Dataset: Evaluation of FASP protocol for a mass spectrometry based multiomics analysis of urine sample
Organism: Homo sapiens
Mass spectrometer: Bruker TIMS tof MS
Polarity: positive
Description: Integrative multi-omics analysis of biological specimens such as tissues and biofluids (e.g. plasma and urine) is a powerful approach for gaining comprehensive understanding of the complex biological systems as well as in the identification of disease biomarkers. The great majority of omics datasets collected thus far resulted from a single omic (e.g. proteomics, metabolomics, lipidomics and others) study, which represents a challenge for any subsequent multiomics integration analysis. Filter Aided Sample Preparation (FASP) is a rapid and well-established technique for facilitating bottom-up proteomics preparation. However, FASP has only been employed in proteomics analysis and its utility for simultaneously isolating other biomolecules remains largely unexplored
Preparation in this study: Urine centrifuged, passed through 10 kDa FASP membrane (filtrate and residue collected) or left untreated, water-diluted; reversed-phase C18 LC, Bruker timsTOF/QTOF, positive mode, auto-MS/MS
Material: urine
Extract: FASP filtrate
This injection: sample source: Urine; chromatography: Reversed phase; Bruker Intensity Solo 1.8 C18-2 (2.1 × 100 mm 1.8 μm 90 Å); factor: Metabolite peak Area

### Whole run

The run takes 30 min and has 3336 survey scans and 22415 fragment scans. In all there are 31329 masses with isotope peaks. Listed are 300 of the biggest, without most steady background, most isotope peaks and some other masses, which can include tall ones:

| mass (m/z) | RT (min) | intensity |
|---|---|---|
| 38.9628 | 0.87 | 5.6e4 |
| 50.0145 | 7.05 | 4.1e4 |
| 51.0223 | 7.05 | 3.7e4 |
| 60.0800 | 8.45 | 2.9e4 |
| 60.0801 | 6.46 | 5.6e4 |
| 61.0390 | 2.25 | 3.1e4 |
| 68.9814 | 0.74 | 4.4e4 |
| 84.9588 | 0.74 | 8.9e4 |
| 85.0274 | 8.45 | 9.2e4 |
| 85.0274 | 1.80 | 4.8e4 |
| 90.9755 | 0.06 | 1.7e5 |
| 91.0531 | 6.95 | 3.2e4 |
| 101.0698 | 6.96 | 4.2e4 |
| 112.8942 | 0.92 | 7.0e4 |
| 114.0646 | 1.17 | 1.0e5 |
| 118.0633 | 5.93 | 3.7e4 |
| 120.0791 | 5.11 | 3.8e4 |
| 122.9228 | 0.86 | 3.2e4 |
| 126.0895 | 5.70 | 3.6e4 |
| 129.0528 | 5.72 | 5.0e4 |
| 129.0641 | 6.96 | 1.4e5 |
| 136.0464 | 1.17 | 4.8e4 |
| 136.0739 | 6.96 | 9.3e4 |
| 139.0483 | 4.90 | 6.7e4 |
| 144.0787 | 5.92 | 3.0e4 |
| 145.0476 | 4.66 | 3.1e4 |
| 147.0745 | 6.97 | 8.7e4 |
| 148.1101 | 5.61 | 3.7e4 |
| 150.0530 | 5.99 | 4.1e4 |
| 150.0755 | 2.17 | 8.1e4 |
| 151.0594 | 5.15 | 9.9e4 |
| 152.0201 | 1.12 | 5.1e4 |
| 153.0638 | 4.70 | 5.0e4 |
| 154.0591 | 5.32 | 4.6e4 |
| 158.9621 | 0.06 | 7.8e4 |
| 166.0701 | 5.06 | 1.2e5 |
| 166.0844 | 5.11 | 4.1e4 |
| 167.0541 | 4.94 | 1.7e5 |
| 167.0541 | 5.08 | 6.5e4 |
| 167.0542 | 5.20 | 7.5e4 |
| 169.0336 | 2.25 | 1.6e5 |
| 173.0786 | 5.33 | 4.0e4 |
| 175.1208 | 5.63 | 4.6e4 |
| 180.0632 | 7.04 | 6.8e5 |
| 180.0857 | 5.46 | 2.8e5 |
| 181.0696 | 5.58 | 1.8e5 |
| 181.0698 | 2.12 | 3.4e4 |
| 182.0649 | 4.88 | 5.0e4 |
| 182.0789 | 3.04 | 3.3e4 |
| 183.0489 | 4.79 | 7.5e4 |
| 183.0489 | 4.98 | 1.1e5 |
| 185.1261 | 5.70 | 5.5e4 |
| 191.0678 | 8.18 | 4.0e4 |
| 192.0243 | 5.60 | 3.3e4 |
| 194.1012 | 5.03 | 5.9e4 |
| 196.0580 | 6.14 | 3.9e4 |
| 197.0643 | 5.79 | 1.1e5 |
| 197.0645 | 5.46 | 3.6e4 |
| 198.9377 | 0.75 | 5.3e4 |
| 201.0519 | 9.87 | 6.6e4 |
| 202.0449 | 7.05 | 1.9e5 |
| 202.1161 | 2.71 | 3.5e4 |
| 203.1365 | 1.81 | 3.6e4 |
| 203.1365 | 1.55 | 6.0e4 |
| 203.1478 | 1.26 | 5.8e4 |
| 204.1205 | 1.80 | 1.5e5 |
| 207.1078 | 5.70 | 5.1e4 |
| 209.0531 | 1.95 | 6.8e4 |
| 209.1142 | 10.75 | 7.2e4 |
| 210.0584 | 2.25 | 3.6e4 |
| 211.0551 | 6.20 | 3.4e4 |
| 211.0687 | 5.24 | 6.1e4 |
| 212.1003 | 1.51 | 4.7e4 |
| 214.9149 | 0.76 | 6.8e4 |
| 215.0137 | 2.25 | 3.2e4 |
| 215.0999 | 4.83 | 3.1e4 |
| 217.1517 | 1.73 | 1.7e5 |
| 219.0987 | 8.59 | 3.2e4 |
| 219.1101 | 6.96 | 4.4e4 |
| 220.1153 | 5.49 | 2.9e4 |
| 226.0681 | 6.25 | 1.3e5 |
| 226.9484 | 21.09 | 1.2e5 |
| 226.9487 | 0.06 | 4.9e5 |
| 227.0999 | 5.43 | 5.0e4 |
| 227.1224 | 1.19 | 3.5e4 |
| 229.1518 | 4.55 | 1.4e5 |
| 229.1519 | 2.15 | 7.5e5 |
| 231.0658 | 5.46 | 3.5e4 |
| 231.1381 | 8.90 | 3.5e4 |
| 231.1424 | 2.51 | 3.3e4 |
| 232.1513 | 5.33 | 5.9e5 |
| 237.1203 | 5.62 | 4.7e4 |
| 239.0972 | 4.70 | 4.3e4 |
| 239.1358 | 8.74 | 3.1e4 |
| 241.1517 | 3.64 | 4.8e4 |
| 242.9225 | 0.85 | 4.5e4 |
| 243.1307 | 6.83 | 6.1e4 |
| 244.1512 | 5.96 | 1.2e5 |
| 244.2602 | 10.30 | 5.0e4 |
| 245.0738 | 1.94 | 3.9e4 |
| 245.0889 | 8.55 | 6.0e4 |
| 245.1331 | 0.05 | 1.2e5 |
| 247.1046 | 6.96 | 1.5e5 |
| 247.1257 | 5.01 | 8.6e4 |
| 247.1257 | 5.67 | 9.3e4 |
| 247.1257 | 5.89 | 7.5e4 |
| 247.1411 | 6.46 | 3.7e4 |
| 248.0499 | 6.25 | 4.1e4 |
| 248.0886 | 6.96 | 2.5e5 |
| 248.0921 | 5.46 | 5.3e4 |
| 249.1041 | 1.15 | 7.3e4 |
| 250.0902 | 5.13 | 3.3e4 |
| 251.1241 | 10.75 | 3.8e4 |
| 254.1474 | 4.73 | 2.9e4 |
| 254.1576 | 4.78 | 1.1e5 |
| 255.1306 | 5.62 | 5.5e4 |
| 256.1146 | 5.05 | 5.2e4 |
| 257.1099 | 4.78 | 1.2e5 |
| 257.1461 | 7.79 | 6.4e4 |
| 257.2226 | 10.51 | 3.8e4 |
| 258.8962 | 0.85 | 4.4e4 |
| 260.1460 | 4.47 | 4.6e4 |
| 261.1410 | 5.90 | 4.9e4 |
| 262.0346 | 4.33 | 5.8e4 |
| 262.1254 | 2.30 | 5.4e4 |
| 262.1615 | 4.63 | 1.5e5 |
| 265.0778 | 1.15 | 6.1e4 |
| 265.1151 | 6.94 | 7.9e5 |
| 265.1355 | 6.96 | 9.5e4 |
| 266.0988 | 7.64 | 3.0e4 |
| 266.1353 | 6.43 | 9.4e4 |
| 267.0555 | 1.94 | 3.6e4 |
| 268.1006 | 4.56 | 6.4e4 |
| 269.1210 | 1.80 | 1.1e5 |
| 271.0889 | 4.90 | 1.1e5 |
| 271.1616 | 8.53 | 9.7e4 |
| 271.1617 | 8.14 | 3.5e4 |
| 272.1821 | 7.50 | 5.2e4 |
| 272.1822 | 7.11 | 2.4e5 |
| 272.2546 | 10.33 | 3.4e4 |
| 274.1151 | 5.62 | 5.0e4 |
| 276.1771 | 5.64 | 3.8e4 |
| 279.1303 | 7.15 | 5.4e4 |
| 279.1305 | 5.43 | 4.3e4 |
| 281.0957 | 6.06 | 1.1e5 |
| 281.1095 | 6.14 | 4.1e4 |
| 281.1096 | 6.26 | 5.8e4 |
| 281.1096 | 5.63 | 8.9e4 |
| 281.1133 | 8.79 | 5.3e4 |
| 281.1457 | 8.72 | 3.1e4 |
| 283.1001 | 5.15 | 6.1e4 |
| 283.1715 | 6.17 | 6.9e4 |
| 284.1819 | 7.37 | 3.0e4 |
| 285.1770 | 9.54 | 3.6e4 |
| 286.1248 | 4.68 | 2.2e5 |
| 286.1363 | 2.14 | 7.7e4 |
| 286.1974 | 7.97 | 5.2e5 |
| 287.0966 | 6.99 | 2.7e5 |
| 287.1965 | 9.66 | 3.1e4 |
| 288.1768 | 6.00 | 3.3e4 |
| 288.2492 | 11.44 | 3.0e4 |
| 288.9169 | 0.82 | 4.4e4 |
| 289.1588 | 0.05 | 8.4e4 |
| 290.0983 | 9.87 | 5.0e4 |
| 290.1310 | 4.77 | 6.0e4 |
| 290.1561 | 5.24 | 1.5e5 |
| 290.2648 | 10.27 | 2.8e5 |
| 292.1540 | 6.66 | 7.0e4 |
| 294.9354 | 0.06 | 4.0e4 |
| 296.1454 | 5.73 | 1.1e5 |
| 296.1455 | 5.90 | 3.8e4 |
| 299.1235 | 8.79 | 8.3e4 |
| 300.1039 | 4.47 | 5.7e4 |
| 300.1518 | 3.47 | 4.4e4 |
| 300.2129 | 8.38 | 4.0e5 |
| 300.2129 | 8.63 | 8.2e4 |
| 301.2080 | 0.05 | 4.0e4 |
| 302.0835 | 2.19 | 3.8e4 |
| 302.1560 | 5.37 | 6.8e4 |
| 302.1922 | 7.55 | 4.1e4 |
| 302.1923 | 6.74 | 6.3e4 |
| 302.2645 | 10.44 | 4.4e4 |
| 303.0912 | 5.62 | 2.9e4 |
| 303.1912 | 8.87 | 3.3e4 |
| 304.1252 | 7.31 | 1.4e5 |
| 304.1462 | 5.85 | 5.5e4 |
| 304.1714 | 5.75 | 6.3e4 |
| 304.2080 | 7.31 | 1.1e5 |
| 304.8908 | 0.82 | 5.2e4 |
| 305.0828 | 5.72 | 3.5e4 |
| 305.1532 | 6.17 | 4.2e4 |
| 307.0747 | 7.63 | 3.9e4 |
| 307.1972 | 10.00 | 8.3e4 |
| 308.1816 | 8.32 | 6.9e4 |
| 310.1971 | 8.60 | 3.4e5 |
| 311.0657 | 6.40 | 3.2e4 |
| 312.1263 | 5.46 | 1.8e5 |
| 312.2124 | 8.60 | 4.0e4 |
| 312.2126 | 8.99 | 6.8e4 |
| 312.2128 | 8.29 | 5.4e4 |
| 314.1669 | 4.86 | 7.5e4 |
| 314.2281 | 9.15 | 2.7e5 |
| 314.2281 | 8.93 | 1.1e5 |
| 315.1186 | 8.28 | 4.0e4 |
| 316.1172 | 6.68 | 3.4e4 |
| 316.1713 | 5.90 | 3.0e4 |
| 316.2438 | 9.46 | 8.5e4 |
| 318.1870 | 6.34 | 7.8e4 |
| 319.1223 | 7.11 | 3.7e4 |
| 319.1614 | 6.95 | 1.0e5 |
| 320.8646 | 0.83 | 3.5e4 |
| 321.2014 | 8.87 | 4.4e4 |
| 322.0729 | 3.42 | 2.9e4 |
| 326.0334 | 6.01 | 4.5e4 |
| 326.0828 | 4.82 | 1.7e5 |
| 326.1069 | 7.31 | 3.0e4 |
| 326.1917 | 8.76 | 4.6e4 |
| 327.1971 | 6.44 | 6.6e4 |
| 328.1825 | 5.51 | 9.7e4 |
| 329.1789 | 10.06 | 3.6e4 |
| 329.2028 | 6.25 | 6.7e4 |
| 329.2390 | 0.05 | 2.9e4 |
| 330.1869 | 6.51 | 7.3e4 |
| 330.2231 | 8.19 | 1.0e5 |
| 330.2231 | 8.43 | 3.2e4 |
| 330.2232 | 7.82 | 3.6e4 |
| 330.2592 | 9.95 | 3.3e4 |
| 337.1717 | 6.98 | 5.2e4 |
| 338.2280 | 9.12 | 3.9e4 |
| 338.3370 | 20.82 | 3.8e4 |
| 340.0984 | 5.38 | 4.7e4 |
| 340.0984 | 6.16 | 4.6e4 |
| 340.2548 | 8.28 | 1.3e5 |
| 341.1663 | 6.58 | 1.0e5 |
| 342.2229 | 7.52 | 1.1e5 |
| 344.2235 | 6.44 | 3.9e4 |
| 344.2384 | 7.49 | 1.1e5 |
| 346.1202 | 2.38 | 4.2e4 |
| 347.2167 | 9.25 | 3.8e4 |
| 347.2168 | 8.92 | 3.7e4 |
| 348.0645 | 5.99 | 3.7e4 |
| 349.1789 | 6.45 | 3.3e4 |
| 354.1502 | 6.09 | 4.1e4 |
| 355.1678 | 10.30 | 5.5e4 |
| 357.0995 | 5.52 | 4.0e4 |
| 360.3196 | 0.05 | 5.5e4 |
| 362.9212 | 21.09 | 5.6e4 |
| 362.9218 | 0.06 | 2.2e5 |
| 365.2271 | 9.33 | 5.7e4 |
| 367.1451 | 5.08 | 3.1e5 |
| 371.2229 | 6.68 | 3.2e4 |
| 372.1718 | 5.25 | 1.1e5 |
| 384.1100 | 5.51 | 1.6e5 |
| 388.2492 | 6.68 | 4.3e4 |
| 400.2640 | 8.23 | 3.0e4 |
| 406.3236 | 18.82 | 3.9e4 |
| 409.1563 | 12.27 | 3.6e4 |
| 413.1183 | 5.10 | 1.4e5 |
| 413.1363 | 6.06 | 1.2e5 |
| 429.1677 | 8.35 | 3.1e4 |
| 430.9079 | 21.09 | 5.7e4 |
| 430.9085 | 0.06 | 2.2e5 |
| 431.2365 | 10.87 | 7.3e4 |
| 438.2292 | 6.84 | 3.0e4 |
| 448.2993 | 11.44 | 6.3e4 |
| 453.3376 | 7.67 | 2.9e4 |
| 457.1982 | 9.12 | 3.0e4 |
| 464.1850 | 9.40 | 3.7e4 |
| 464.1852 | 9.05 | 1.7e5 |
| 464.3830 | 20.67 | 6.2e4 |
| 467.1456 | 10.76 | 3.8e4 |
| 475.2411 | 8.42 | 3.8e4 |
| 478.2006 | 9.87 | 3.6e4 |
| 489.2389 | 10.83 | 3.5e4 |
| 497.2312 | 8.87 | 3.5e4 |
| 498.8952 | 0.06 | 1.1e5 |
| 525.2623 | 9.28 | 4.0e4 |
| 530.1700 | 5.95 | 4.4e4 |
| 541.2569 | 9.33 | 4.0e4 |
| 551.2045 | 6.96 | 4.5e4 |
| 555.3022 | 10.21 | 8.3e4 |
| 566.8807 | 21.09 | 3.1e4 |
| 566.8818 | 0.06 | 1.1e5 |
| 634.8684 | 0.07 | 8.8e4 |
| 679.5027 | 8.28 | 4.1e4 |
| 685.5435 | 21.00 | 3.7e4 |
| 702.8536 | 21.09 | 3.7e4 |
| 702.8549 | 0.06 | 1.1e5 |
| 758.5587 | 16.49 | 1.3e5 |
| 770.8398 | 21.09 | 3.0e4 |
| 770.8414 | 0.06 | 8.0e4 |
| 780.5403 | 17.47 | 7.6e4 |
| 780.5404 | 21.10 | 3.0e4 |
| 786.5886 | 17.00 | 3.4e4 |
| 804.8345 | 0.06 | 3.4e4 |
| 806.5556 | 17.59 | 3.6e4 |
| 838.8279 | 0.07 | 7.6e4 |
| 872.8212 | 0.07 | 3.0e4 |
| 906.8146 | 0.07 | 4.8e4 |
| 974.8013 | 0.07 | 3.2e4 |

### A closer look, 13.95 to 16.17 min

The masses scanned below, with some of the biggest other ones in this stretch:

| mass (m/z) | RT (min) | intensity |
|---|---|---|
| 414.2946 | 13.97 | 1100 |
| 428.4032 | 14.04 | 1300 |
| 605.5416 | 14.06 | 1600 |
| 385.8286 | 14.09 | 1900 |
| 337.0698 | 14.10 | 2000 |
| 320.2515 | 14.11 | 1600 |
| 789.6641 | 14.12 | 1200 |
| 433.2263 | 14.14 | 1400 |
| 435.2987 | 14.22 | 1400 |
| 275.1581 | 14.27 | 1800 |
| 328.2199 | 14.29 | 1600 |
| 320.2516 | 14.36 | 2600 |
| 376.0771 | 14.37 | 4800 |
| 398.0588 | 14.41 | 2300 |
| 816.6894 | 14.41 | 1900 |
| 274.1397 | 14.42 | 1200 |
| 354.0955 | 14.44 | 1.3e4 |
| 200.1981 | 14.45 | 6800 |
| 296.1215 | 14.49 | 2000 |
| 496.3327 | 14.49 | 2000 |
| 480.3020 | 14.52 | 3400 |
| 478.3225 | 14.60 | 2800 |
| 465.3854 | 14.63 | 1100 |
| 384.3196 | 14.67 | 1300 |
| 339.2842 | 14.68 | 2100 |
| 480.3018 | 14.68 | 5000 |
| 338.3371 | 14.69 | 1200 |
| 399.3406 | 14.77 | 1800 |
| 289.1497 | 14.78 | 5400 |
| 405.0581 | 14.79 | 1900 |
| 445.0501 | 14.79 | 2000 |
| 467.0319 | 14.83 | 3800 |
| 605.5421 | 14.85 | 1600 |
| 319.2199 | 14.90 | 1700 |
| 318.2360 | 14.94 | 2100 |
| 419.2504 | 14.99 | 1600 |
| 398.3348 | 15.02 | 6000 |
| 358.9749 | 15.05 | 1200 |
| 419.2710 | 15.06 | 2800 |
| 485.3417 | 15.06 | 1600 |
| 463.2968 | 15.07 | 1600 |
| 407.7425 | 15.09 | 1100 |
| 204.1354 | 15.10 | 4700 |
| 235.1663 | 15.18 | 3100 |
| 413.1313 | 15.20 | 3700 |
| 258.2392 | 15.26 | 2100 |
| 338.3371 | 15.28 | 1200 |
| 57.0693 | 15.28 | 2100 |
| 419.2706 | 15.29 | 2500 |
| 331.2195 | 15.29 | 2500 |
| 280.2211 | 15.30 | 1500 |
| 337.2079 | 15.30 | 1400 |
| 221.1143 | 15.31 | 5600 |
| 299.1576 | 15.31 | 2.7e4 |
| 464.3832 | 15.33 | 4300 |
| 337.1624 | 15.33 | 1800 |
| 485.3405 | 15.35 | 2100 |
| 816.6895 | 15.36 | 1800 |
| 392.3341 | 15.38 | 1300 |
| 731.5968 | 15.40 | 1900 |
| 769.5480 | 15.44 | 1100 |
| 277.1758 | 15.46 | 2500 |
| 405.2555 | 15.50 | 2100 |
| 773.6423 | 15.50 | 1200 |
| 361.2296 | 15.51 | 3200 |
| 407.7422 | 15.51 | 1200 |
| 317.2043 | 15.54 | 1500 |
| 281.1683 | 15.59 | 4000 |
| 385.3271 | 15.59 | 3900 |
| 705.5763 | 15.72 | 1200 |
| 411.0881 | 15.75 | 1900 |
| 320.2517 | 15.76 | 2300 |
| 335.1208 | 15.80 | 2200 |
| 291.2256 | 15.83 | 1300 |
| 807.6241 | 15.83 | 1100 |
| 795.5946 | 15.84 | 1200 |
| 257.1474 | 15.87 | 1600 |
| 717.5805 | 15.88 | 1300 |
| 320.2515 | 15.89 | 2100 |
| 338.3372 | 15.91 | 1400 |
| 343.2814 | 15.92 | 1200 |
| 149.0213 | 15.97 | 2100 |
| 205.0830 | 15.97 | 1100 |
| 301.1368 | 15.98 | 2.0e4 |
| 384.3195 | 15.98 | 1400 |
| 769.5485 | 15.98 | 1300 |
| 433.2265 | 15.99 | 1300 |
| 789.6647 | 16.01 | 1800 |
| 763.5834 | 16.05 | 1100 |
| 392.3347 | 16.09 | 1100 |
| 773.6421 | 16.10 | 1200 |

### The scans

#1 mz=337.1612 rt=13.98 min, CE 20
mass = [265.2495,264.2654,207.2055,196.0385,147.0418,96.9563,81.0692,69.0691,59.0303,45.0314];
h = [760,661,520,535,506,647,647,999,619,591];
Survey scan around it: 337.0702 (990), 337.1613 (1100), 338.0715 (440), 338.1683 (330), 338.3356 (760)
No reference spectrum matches. Formula: undetermined. By mass alone: 69.0691 C5H9+, 45.0314 C2H5O+. The spectrum may be mixed.

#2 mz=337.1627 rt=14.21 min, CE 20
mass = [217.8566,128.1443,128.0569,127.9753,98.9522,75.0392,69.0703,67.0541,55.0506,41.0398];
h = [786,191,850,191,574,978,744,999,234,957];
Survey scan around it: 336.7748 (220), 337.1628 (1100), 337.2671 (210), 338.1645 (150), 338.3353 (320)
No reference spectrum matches. Formula: undetermined. By mass alone: 128.1443 C8H18N+, 69.0703 C5H9+, 41.0398 C3H5+.

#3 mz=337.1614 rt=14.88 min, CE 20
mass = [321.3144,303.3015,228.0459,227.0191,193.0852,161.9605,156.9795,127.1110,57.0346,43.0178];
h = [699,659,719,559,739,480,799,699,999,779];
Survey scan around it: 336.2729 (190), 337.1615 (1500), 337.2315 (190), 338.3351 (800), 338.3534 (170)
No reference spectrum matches. Formula: undetermined. By mass alone: 57.0346 C3H5O+, 43.0178 C2H3O+.

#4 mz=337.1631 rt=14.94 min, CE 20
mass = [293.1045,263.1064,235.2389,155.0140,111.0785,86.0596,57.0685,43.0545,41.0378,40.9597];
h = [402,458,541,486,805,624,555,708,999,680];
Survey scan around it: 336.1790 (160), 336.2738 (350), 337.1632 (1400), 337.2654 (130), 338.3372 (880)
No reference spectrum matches. Formula candidates: C19H21N4O2+, score 0.16. By mass alone: 86.0596 C4H8NO+, 57.0685 C4H9+, 43.0545 C3H7+, 41.0378 C3H5+.

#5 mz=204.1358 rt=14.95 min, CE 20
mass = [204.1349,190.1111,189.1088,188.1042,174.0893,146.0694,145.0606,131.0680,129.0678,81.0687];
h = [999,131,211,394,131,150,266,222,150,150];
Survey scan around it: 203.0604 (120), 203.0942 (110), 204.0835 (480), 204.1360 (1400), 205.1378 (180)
Ion formula C13H18NO+; adduct and structure open. A better scan would help confirm this.

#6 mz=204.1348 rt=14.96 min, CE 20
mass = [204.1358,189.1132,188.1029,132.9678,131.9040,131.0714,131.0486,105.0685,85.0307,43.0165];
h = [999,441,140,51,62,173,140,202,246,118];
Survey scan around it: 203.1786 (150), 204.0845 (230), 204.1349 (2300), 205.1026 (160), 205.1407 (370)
Ion C13H18NO+, likely [M+H]+ of C13H17NO; structure open. A better scan would help confirm this.

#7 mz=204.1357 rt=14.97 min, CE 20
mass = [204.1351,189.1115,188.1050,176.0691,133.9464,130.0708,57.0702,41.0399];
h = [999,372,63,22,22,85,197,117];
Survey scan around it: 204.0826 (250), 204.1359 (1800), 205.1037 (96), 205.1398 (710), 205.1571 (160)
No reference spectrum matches. Formula: undetermined. By mass alone: 57.0702 C4H9+, 41.0399 C3H5+.

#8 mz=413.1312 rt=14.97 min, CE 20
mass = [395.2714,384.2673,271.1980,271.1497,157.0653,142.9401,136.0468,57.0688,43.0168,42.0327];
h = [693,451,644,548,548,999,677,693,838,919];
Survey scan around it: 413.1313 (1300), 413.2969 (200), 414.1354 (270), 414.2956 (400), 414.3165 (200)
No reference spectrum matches. Formula: undetermined. By mass alone: 57.0688 C4H9+, 43.0168 C2H3O+, 42.0327 C2H4N+.

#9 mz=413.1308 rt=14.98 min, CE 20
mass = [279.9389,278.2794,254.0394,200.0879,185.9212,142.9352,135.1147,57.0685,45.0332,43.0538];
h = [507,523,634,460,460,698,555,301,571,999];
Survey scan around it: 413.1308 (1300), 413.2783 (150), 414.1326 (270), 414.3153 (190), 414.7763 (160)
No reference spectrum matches. Formula: undetermined. By mass alone: 57.0685 C4H9+, 45.0332 C2H5O+, 43.0538 C3H7+.

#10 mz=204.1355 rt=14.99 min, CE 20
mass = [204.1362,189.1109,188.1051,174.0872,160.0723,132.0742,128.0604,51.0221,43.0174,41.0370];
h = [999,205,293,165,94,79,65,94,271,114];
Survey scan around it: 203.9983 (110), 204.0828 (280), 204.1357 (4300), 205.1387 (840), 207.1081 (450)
Ion C13H18NO+, likely [M+H]+ of C13H17NO; structure open. A better scan would help confirm this.

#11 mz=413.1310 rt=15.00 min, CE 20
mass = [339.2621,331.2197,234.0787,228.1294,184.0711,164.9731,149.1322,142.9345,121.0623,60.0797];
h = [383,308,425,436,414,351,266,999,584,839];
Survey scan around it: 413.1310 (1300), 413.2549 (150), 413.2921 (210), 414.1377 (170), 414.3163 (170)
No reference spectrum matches. Formula: undetermined. By mass alone: 149.1322 C11H17+, 60.0797 C3H10N+.

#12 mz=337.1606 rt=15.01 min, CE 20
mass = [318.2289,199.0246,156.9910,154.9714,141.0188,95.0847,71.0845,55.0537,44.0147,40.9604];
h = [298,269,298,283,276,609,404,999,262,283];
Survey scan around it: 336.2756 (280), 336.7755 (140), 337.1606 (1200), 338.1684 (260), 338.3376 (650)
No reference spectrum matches. Formula: undetermined. By mass alone: 71.0845 C5H11+, 55.0537 C4H7+.

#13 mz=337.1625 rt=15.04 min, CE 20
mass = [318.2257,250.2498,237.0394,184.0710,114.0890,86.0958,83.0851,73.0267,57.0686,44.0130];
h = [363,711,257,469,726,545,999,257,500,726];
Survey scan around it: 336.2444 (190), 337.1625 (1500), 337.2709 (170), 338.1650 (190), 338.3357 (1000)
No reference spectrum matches. Formula: undetermined. By mass alone: 86.0958 C5H12N+, 83.0851 C6H11+, 73.0267 C3H5O2+, 57.0686 C4H9+.

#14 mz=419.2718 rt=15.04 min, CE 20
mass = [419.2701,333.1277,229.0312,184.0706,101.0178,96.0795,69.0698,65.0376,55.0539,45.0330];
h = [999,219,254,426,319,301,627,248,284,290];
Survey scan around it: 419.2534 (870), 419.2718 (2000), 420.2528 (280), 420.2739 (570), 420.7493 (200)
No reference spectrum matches. Formula: undetermined. By mass alone: 69.0698 C5H9+, 55.0539 C4H7+, 45.0330 C2H5O+.

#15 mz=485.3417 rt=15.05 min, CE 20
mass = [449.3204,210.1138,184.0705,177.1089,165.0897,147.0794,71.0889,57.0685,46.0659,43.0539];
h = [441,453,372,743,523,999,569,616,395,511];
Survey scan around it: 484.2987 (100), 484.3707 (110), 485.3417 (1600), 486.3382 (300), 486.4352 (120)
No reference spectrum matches. Formula: undetermined. Precursor loses 2 H2O to 449.3204. By mass alone: 57.0685 C4H9+, 46.0659 C2H8N+, 43.0539 C3H7+.

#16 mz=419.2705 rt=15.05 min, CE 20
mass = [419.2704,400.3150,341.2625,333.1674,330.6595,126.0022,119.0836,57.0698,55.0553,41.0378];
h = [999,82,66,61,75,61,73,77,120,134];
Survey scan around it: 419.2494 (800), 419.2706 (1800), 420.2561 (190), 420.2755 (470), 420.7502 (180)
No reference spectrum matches. Formula: undetermined. By mass alone: 57.0698 C4H9+, 55.0553 C4H7+, 41.0378 C3H5+.

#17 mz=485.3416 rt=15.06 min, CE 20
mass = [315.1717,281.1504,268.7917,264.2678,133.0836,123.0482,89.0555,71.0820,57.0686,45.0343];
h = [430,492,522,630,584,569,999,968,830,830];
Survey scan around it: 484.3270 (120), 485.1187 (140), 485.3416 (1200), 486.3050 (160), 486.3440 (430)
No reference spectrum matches. Formula: undetermined. By mass alone: 57.0686 C4H9+, 45.0343 C2H5O+.

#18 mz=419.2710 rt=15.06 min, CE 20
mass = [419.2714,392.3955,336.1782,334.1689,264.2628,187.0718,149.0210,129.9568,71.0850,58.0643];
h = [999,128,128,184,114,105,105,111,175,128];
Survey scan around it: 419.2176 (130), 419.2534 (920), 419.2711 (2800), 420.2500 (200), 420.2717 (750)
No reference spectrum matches. Formula: undetermined. By mass alone: 71.0850 C5H11+, 58.0643 C3H8N+.

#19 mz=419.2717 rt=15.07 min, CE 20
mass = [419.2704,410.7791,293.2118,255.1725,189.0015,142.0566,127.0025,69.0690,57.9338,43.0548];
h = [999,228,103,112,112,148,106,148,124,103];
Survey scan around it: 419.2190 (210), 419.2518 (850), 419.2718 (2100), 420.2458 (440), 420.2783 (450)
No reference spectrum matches. Formula: undetermined. By mass alone: 69.0690 C5H9+, 43.0548 C3H7+.

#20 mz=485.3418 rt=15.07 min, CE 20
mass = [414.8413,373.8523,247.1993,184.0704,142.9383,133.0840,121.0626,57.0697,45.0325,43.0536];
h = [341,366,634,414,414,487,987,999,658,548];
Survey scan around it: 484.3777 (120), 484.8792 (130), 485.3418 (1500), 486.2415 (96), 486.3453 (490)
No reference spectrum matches. Formula: undetermined. By mass alone: 57.0697 C4H9+, 45.0325 C2H5O+, 43.0536 C3H7+.

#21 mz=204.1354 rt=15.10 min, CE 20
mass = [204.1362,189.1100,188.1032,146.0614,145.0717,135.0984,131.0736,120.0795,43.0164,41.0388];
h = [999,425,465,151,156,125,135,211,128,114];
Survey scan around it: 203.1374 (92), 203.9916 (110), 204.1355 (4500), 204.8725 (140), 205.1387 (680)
Ion formula C13H18NO+; adduct and structure open. A better scan would help confirm this.

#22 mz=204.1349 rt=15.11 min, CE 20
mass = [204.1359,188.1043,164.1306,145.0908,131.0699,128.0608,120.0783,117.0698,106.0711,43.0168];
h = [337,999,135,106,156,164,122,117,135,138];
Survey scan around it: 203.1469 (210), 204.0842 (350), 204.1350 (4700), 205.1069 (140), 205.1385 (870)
Ion C13H18NO+, likely [M+H]+ of C13H17NO; structure open. A better scan would help confirm this.

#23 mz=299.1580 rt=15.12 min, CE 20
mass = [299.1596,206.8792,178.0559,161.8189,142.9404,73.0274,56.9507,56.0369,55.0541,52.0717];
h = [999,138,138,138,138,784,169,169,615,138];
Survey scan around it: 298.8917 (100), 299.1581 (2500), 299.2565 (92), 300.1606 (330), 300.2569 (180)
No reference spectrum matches. Formula candidates: C14H23N2O5+, score 0.17. By mass alone: 73.0274 C3H5O2+, 55.0541 C4H7+.

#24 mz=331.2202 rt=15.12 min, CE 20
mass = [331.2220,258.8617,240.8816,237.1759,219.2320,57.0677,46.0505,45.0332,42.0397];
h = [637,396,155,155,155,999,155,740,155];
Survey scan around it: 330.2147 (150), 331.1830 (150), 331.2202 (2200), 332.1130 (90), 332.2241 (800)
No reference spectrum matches. Formula: undetermined. By mass alone: 57.0677 C4H9+, 45.0332 C2H5O+.

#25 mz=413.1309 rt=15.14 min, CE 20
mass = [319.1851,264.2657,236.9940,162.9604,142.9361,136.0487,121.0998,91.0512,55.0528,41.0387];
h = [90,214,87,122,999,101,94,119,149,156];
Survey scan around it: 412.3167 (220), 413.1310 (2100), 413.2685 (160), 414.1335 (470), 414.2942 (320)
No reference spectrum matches. Formula: undetermined. By mass alone: 55.0528 C4H7+, 41.0387 C3H5+.

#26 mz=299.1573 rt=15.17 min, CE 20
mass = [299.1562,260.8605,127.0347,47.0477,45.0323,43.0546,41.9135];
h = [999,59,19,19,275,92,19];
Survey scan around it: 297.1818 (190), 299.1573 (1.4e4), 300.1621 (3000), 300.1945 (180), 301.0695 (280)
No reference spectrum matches. Formula candidates: C14H23N2O5+, score 0.35. By mass alone: 47.0477 C2H7O+, 45.0323 C2H5O+, 43.0546 C3H7+.

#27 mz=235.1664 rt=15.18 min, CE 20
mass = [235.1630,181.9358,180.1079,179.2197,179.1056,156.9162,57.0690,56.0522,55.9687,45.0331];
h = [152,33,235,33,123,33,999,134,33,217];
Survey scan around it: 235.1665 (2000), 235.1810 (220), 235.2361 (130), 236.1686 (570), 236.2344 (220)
Ion C15H23O2+, likely [M+H]+ of C15H22O2; structure open. A better scan would help confirm this.
Ranked candidates for C15H22O2 [M+H]+:
- 3,5-Ditert-butyl-4-hydroxybenzaldehyde, CC(C)(C)c1cc(C=O)cc(C(C)(C)C)c1O (21%)
- 3,5-Di-tert-butylsalicylaldehyde, CC(C)(C)c1cc(C=O)c(O)c(C(C)(C)C)c1 (18%)
- 3,5-Di-tert-butylbenzoic acid, CC(C)(C)c1cc(C(=O)O)cc(C(C)(C)C)c1 (3%)
- other (58%)

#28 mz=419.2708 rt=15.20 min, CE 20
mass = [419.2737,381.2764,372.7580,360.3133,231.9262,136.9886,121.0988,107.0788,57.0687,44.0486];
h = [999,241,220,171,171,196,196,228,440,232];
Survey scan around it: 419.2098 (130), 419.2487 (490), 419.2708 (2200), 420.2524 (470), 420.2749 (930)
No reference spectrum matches. Formula: undetermined. By mass alone: 57.0687 C4H9+, 44.0486 C2H6N+.

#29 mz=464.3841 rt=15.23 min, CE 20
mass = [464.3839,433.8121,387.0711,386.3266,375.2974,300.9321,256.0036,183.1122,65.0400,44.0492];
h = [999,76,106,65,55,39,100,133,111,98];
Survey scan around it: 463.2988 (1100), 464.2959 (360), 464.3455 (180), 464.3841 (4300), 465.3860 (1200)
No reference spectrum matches. Formula: undetermined. By mass alone: 65.0400 C5H5+, 44.0492 C2H6N+.

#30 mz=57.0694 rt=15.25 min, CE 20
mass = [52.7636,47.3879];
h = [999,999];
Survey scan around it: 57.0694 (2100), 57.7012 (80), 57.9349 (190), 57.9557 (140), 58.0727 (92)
Best ion formula, uncertain: C4H9+. May be an in-source fragment. Some main peaks are unassigned, so the spectrum may be mixed.

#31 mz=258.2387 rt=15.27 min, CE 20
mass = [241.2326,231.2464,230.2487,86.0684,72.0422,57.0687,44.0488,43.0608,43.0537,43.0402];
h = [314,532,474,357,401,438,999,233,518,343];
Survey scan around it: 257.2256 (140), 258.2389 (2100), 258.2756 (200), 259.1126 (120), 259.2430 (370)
Best ion formula, uncertain: C15H32NO2+. A better scan would help confirm this.
Ranked candidates for C15H31NO2 [M+H]+:
- NAE 13:0, CCCCCCCCCCCCC(=O)NCCO (29%)
- other (71%)

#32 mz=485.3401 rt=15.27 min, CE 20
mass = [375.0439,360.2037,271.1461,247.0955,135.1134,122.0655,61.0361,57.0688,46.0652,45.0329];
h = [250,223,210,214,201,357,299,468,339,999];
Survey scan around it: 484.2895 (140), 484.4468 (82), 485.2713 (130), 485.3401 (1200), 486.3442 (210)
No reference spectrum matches. Formula: undetermined. By mass alone: 57.0688 C4H9+, 46.0652 C2H8N+, 45.0329 C2H5O+.

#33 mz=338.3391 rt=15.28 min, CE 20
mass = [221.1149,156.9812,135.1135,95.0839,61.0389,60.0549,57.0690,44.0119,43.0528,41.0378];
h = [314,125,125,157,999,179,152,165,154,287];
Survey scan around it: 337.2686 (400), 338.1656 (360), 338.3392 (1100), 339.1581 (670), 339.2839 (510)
Best ion formula, uncertain: C22H44NO+. The call may need more than this one scan. Some main peaks are unassigned, so the spectrum may be mixed.

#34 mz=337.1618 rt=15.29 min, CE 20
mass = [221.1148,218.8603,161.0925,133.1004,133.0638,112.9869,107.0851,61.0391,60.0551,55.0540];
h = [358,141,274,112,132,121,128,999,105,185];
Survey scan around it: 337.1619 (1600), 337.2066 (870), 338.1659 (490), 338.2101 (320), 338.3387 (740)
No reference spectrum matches. Formula: undetermined. By mass alone: 55.0540 C4H7+.

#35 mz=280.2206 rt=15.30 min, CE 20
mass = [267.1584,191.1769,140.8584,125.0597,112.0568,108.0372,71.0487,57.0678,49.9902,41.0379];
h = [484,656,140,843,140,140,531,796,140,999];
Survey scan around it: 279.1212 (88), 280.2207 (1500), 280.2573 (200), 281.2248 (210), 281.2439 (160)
Ion C15H31NNaO2+, likely [M+Na]+ of C15H31NO2; structure open. This ion alone may not settle the call.

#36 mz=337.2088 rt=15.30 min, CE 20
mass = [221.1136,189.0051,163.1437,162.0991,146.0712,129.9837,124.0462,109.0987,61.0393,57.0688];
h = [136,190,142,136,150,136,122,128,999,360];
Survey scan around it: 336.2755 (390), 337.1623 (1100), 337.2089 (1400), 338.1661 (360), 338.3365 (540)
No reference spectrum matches. Formula candidates: C18H29N2O4+, score 0.23. By mass alone: 57.0688 C4H9+. The spectrum may be mixed.

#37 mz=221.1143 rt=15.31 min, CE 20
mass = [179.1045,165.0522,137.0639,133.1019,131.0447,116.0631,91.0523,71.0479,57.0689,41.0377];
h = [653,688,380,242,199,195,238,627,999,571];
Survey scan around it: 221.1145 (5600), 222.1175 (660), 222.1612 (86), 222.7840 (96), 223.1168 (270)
Best ion formula, uncertain: C13H17O3+. A better scan would help confirm this.

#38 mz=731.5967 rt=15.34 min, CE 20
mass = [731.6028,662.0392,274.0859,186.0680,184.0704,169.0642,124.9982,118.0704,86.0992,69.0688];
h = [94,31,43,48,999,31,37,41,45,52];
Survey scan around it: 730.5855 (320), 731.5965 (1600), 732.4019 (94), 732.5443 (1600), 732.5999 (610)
Assigned product ions: 184.0704 C5H15NO4P+, 69.0688 C5H9+. Ion formula C41H84N2O6P+; adduct and structure open. Likely class: Sphingolipids.

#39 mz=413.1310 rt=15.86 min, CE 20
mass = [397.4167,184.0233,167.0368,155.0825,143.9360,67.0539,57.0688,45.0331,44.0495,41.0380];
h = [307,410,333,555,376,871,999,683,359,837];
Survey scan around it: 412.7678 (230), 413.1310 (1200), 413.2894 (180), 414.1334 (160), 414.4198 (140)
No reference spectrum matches. Formula candidates: C21H21N2O7+, score 0.09. By mass alone: 57.0688 C4H9+, 45.0331 C2H5O+, 44.0495 C2H6N+, 41.0380 C3H5+.

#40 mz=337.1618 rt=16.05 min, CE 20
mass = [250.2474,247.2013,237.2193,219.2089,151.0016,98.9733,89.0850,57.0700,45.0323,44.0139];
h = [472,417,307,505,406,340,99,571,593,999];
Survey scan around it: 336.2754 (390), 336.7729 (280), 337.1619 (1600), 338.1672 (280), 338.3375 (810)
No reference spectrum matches. Formula: undetermined. By mass alone: 57.0700 C4H9+, 45.0323 C2H5O+.

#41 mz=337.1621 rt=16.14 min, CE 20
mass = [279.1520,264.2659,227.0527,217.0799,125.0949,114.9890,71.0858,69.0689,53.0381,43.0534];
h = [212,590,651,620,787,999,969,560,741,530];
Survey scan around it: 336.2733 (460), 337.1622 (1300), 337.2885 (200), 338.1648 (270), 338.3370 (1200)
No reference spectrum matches. Formula: undetermined. By mass alone: 71.0858 C5H11+, 69.0689 C5H9+, 43.0534 C3H7+.

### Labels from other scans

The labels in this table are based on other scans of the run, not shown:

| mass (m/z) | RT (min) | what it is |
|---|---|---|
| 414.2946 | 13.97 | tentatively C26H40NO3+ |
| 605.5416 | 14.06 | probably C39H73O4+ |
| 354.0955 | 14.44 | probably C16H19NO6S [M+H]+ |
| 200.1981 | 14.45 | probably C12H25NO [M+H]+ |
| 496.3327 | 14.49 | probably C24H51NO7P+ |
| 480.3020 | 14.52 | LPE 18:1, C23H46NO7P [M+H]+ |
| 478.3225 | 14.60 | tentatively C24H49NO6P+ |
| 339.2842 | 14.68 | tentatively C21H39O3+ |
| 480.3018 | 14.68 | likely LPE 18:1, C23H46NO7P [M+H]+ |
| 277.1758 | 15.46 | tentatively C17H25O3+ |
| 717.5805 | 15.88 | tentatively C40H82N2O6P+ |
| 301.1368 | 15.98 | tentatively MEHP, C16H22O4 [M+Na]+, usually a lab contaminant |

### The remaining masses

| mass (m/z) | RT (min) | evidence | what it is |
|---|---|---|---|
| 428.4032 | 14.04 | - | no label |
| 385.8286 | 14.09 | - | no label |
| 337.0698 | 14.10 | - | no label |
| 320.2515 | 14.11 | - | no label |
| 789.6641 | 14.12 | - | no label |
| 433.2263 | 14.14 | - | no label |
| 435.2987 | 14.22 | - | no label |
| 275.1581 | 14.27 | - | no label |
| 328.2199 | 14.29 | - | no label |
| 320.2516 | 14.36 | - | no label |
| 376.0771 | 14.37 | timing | probably [M+Na]+ of the molecule that gives 354.0955 (C16H19NO6S) |
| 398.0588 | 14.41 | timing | probably [M+2Na-H]+ of the molecule that gives 354.0955 (C16H19NO6S) |
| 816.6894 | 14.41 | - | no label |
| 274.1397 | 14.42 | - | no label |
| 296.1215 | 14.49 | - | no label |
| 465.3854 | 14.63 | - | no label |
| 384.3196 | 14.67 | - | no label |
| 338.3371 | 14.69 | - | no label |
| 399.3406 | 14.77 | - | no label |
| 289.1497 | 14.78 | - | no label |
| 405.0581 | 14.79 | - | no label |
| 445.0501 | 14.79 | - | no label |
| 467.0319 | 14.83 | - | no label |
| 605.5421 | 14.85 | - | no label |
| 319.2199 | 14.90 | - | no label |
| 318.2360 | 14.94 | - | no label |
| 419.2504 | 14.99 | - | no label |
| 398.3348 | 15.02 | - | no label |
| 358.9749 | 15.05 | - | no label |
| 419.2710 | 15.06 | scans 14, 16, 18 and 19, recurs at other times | no label (perhaps background, or a peak's tail) |
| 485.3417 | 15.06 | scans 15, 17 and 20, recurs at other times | no label (perhaps background, or a peak's tail) |
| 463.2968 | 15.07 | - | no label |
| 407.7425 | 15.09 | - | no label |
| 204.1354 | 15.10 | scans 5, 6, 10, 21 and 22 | probably C13H17NO [M+H]+ |
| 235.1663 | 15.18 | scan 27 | probably C15H22O2 [M+H]+ |
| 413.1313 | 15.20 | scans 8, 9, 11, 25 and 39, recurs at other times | no label (perhaps background, or a peak's tail) |
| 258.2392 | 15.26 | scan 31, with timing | probably [M+H]+ of the molecule that gives 280.2211 (C15H31NO2) |
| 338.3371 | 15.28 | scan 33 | tentatively C22H44NO+ (the spectrum may be mixed) |
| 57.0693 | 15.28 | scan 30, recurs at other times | tentatively C4H9+ (the spectrum may be mixed) (perhaps background, or a peak's tail) |
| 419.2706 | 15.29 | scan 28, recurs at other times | no label (perhaps background, or a peak's tail) |
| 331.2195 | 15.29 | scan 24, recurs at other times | no label (perhaps background, or a peak's tail) |
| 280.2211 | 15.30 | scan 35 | probably C15H31NO2 [M+Na]+ |
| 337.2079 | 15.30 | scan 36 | no label |
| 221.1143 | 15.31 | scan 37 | tentatively C13H17O3+ |
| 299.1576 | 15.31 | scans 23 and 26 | no label |
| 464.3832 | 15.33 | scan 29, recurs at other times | no label (perhaps background, or a peak's tail) |
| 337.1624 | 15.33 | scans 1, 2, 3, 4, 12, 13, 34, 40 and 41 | no label |
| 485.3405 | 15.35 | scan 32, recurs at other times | no label (perhaps background, or a peak's tail) |
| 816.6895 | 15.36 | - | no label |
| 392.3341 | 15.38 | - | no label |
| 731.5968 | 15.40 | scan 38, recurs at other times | C41H84N2O6P+ (perhaps background, or a peak's tail) |
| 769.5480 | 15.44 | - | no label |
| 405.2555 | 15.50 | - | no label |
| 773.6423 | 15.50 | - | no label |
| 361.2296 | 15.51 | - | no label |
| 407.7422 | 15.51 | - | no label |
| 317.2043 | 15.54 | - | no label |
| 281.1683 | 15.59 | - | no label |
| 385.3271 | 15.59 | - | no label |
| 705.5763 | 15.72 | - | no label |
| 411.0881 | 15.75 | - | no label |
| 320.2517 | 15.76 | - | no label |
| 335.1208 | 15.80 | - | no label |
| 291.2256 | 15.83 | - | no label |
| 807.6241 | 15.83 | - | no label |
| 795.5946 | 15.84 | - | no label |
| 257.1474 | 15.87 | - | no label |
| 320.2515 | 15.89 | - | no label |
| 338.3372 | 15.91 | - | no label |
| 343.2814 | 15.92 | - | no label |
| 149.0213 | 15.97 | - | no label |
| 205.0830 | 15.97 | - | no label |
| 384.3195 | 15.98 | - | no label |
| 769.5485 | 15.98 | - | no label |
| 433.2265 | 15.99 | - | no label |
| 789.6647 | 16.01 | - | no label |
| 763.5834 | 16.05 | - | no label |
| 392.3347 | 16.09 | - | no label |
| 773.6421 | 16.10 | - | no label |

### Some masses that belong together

- At 14.44 min, 3 masses probably come from one molecule, C16H19NO6S: 354.0955 [M+H]+, 376.0771 [M+Na]+ and 398.0588 [M+2Na-H]+.
- At 15.30 min, 2 masses probably come from one molecule, C15H31NO2: 280.2211 [M+Na]+ and 258.2392 [M+H]+.